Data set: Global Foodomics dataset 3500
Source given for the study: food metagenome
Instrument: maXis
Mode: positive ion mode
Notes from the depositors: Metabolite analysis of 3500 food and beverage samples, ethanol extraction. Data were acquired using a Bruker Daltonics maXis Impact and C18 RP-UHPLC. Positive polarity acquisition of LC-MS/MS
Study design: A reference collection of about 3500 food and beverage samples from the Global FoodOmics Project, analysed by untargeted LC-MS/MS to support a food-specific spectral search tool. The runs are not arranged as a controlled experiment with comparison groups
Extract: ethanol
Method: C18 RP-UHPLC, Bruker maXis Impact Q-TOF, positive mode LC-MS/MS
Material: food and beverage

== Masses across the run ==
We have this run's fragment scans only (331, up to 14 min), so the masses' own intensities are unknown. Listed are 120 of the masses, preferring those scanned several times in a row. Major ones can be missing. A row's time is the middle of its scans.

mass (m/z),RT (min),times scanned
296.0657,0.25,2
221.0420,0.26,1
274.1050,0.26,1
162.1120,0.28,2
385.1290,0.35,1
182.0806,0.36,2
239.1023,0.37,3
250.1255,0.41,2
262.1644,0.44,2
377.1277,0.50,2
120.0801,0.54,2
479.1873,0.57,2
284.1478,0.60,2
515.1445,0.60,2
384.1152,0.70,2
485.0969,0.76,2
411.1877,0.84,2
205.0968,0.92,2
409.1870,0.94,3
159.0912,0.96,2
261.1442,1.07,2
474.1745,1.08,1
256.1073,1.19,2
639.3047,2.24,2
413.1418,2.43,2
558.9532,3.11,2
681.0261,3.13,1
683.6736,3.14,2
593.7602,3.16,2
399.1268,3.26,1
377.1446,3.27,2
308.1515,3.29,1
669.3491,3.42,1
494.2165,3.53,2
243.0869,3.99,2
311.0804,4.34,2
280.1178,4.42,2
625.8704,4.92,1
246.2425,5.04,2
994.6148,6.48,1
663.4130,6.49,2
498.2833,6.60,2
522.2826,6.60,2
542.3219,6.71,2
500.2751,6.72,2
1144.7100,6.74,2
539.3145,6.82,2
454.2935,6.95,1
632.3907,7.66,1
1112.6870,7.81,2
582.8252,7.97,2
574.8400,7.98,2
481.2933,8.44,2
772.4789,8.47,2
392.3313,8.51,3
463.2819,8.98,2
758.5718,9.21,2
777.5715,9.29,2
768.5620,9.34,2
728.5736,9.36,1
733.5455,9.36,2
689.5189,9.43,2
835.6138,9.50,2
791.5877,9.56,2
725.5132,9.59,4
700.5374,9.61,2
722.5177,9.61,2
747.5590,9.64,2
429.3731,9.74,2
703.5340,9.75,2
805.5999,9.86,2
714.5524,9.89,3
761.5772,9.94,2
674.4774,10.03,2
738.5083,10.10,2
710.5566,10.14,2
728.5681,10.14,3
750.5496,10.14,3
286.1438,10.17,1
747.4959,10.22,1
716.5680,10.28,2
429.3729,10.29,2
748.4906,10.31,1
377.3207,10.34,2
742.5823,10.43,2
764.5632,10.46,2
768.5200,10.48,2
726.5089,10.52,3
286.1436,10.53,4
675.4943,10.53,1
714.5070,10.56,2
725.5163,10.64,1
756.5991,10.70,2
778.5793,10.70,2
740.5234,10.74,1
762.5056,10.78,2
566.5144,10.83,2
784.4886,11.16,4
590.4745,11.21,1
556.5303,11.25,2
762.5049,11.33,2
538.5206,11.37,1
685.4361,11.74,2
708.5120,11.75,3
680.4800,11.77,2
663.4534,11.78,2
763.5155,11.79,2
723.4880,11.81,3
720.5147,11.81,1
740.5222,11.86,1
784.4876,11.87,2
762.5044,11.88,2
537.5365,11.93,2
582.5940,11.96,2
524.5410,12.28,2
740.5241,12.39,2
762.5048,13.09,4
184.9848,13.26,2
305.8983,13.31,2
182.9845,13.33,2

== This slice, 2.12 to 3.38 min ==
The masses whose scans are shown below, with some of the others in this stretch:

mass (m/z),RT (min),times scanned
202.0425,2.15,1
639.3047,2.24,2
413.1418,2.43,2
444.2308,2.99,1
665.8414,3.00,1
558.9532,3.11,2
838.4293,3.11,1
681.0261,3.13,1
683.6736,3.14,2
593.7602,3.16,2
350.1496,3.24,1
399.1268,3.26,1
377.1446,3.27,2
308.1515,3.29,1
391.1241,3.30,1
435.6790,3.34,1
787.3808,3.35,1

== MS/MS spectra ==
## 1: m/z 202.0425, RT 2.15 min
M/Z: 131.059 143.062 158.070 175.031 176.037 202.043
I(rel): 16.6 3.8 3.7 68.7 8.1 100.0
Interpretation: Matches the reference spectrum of Thiabendazole. Formula C10H7N3S, ion [M+H]+, structure c1ccc2[nH]c(-c3cscn3)nc2c1.
Fragment ions:
- 131.059 C8H7N2+ (C2HNS lost)
- 158.070 C9H8N3+ (CS lost)
- 175.031 C9H7N2S+ (HCN lost)
- 202.043 C10H8N3S+ precursor

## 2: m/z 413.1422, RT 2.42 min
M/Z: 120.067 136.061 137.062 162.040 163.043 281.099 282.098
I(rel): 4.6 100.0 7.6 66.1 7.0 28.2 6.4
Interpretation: Level 2: N6-Threonylcarbamoyladenosine | C15H20N6O8 | [M+H]+ | CC(O)C(NC(=O)Nc1ncnc2c1ncn2C1OC(CO)C(O)C1O)C(=O)O.
Fragment ions:
- 281.099 C10H13N6O4+ from *n1cnc2c(NC(=O)NC(C(=O)O)C(C)O)ncnc21

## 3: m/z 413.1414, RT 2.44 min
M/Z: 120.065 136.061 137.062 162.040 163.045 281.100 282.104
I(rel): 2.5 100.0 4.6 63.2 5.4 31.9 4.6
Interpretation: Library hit: N6-Threonylcarbamoyladenosine; C15H20N6O8; [M+H]+; CC(O)C(NC(=O)Nc1ncnc2c1ncn2C1OC(CO)C(O)C1O)C(=O)O.
Fragment ions:
- 120.065 C4H10NO3+ from *NC(C(=O)O)C(C)O
- 162.040 C6H4N5O+

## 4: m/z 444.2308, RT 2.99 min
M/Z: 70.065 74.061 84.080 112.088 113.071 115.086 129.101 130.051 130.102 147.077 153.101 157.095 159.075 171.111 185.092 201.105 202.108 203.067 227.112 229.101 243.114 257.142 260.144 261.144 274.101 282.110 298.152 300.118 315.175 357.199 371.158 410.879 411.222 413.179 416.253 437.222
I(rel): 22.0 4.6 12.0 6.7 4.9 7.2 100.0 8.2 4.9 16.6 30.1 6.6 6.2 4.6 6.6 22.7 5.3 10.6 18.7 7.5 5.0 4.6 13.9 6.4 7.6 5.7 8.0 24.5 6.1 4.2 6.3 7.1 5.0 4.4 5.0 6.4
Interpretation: Tentative formulas, best first: C24H34N3O3S+, score 0.18. Low-mass fragments fit 115.086 C5H11N2O+, 84.080 C5H10N+, 70.065 C4H8N+. Often a marker: 70.065 (proline immonium); isomers are possible.

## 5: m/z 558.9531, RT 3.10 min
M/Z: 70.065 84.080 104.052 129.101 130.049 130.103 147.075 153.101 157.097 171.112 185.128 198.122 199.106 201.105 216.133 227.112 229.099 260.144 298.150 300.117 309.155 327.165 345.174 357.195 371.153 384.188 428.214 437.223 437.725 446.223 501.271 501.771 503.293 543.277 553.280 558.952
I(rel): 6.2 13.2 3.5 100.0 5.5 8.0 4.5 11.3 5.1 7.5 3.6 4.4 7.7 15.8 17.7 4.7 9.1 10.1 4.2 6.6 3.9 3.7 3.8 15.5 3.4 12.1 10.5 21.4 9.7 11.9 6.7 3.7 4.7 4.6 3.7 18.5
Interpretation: Low-mass fragments fit 84.080 C5H10N+, 70.065 C4H8N+.

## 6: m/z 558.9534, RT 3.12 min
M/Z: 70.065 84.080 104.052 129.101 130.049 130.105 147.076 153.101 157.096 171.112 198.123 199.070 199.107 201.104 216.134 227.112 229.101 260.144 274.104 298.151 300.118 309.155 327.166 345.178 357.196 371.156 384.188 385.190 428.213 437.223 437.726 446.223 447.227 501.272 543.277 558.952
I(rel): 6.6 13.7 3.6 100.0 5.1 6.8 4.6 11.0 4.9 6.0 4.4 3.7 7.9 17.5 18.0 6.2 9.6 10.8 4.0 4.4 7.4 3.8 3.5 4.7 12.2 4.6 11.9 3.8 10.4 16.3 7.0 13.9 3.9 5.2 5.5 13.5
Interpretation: Low-mass fragments fit 130.049 C5H8NO3+, 84.080 C5H10N+, 70.065 C4H8N+.

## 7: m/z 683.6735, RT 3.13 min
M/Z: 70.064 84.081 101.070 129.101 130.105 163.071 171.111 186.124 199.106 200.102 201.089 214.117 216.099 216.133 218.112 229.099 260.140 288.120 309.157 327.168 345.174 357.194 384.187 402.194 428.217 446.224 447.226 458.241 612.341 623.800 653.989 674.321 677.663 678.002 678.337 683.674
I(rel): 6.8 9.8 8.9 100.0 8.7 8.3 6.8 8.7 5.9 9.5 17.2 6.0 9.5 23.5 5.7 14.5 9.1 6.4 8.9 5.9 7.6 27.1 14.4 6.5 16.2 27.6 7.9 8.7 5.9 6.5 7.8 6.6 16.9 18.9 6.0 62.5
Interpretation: Low-mass fragments fit 101.070 C4H9N2O+, 84.081 C5H10N+, 70.064 C4H8N+.

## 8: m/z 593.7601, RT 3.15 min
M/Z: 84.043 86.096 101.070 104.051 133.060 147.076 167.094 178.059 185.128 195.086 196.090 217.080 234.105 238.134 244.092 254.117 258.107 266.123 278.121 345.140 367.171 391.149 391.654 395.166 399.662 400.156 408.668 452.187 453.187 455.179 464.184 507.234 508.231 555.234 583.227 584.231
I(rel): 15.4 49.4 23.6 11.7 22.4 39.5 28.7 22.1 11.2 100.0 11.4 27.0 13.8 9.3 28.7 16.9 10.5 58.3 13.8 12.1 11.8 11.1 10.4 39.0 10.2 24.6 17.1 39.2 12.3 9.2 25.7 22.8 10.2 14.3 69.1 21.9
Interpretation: Low-mass fragments fit 101.070 C4H9N2O+, 86.096 C5H12N+. Often a marker: 86.096 (leucine or isoleucine immonium); isomers are possible.

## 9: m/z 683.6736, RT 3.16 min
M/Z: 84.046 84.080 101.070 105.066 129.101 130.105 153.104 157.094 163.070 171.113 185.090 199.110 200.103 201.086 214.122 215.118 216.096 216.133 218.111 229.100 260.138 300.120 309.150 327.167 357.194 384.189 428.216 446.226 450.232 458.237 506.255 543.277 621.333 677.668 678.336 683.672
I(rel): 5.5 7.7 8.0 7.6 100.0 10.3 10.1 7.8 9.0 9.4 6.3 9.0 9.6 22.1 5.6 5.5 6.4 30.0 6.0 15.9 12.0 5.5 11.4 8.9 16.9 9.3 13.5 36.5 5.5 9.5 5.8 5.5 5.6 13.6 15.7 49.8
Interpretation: Low-mass fragments fit 101.070 C4H9N2O+, 84.080 C5H10N+.

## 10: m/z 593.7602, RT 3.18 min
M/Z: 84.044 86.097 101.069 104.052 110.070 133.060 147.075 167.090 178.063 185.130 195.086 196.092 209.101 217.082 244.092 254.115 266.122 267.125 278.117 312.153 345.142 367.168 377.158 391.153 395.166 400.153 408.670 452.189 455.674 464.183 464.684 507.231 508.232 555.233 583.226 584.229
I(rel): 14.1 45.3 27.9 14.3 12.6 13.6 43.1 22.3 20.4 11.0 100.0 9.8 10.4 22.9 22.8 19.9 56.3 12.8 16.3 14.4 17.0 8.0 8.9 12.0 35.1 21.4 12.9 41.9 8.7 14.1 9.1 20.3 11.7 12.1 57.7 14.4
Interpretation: Low-mass fragments fit 101.069 C4H9N2O+, 86.097 C5H12N+, 84.044 C4H6NO+. Often a marker: 86.097 (leucine or isoleucine immonium); isomers are possible.

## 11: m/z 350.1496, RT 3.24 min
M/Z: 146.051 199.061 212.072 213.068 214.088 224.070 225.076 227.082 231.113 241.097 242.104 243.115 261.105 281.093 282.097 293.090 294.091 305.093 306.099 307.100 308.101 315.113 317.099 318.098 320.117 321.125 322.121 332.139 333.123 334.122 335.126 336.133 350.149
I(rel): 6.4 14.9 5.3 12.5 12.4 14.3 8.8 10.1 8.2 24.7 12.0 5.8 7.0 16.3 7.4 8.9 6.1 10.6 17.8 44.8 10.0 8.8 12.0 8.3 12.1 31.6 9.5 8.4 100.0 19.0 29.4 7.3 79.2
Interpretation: Likely formula C20H19N3O3 ([M+H]+, ion C20H20N3O3+). (p = 0.76).
Fragment ions:
- 213.068 C17H9+
- 224.070 C14H10NO2+
- 227.082 C13H11N2O2+
- 231.113 C13H15N2O2+
- 241.097 C14H13N2O2+
- 243.115 C19H15+
- 281.093 C16H13N2O3+ (C4H7N lost)
- 293.090 C17H13N2O3+ (C3H7N lost)
- 305.093 C18H13N2O3+ (C2H7N lost)
- 315.113 C20H15N2O2+ (H2O + NH3 lost)
- 332.139 C20H18N3O2+ (H2O lost)
- 333.123 C20H17N2O3+ (NH3 lost)
- 336.133 C19H18N3O3+ (CH2 lost)
- 350.149 C20H20N3O3+ precursor

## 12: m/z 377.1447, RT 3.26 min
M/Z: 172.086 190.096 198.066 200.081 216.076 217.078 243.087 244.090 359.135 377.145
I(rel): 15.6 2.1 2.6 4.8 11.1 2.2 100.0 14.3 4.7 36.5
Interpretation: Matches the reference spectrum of Riboflavin. Formula C17H20N4O6, ion [M+H]+, structure n1c2c(=O)[nH]c(=O)nc-2n(CC(O)C(O)C(O)CO)c2cc(C)c(C)cc12.
Fragment ions:
- 172.086 C10H10N3+
- 198.066 C11H8N3O+
- 200.081 C11H10N3O+
- 359.135 C17H19N4O5+ (H2O lost)
- 377.145 C17H21N4O6+ precursor

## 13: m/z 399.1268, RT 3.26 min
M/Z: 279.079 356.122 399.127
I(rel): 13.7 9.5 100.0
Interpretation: Comes out with scan 12, and together they fit one molecule, C17H20N4O6, as [M+H]+ there and [M+Na]+ here. Tentatively Riboflavin, Cc1cc2nc3c(=O)[nH]c(=O)nc-3n(CC(O)C(O)C(O)CO)c2cc1C (C17H20N4O6, [M+Na]+). This scan alone may not settle the call. (p = 0.60).
Fragment ions:
- 356.122 C16H19N3NaO5+ (HNCO lost)
- 399.127 C17H20N4NaO6+ precursor
Ranked candidates for C17H20N4O6 [M+Na]+:
- 60% Riboflavin, Cc1cc2nc3c(=O)[nH]c(=O)nc-3n(CC(O)C(O)C(O)CO)c2cc1C
- 3% Cc1ccc2c(nc3c(=O)[nH]c(=O)nc-3n2CC(O)C(O)C(O)CO)c1C
- 37% other

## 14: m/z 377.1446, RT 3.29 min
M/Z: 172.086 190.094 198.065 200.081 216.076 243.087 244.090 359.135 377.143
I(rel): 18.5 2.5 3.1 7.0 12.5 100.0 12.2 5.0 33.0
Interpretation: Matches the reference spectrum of Riboflavin. Formula C17H20N4O6, ion [M+H]+, structure Cc1cc2nc3c(=O)[nH]c(=O)nc-3n(CC(O)C(O)C(O)CO)c2cc1C.
Fragment ions:
- 172.086 C10H10N3+
- 198.065 C11H8N3O+
- 200.081 C11H10N3O+
- 216.076 C11H10N3O2+
- 377.143 C17H21N4O6+ precursor

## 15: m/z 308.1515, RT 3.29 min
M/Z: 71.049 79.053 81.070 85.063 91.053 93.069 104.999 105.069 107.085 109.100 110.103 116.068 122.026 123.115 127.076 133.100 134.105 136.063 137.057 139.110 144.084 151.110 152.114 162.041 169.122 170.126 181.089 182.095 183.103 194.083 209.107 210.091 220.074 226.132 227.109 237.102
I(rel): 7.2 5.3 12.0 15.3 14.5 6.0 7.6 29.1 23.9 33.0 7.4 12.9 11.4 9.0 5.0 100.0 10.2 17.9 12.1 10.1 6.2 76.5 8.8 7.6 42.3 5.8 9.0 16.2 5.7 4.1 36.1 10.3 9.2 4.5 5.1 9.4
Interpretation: Likely formula C13H25NO5S ([M+H]+, ion C13H26NO5S+). (p = 0.87).
Fragment ions:
- 71.049 C4H7O+
- 79.053 C6H7+
- 81.070 C6H9+
- 85.063 C5H9O+
- 91.053 C7H7+
- 93.069 C7H9+
- 104.999 C3H5O2S+
- 105.069 C8H9+
- 107.085 C8H11+
- 109.100 C8H13+
- 122.026 C3H8NO2S+
- 127.076 C7H11O2+
- 133.100 C10H13+
- 139.110 C9H15O+
- 144.084 C7H14NS+
- 151.110 C10H15O+
- 169.122 C10H17O2+
- 181.089 C7H17O3S+
- 194.083 C7H16NO3S+
- 227.109 C12H19O2S+
Ranked candidates for C13H25NO5S [M+H]+:
- 10% NC(CSC(CCCCCCCO)CC(=O)O)C(=O)O (in silico)
- 90% other

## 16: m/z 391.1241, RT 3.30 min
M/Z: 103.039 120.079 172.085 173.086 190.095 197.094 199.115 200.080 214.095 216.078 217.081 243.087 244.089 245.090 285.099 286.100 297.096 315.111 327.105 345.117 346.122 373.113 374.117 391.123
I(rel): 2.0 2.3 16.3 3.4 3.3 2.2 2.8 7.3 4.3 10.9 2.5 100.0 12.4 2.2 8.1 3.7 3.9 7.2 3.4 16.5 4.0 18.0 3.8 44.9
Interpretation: Tentatively Cc1cc2nc3c(=O)[nH]c(=O)nc-3n(CC(O)C(O)C(O)C(=O)O)c2cc1C (C17H18N4O7, [M+H]+). (p = 0.65). Class: Pteridines and derivatives.
Fragment ions:
- 172.085 C10H10N3+
- 200.080 C11H10N3O+
- 214.095 C12H12N3O+
- 216.078 C16H10N+
- 285.099 C14H13N4O3+
- 345.117 C16H17N4O5+ (CH2O2 lost)
- 373.113 C17H17N4O6+ (H2O lost)
- 391.123 C17H19N4O7+ precursor
Ranked candidates for C17H18N4O7 [M+H]+:
- 65% Cc1cc2nc3c(=O)[nH]c(=O)nc-3n(CC(O)C(O)C(O)C(=O)O)c2cc1C
- 35% other

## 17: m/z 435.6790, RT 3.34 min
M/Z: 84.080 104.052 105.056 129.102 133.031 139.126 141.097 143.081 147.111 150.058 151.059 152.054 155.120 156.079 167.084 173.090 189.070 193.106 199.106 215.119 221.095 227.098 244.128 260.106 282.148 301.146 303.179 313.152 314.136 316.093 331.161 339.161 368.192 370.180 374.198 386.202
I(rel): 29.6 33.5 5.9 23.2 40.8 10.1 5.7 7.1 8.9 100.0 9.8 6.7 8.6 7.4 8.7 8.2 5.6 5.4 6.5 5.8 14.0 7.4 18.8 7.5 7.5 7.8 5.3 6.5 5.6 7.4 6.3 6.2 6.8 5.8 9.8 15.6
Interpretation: Low-mass fragments fit 84.080 C5H10N+. Often a marker: 84.080 (lysine or pipecolate immonium); isomers are possible.

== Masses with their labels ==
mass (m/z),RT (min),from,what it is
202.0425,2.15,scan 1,"putatively Thiabendazole, C10H7N3S [M+H]+"
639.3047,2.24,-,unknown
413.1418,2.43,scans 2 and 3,"putatively N6-Threonylcarbamoyladenosine, C15H20N6O8 [M+H]+"
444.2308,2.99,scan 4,unknown
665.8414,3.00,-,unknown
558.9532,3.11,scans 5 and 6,unknown
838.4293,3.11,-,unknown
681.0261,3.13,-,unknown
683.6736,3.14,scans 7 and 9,unknown
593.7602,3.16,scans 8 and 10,unknown
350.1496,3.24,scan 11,probably C20H19N3O3 [M+H]+
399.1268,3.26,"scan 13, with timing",probably [M+Na]+ of the molecule that gives 377.1446 (putatively Riboflavin)
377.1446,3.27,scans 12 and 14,"putatively Riboflavin, C17H20N4O6 [M+H]+"
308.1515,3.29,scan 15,probably C13H25NO5S [M+H]+
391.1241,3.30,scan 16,"tentatively Cc1cc2nc3c(=O)[nH]c(=O)nc-3n(CC(O)C(O)C(O)C(=O)O)c2cc1C, C17H18N4O7 [M+H]+"
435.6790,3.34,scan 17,unknown
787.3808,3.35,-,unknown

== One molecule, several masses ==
- At 3.27 min, 2 masses probably come from one molecule, putatively Riboflavin (C17H20N4O6): 377.1446 [M+H]+ and 399.1268 [M+Na]+.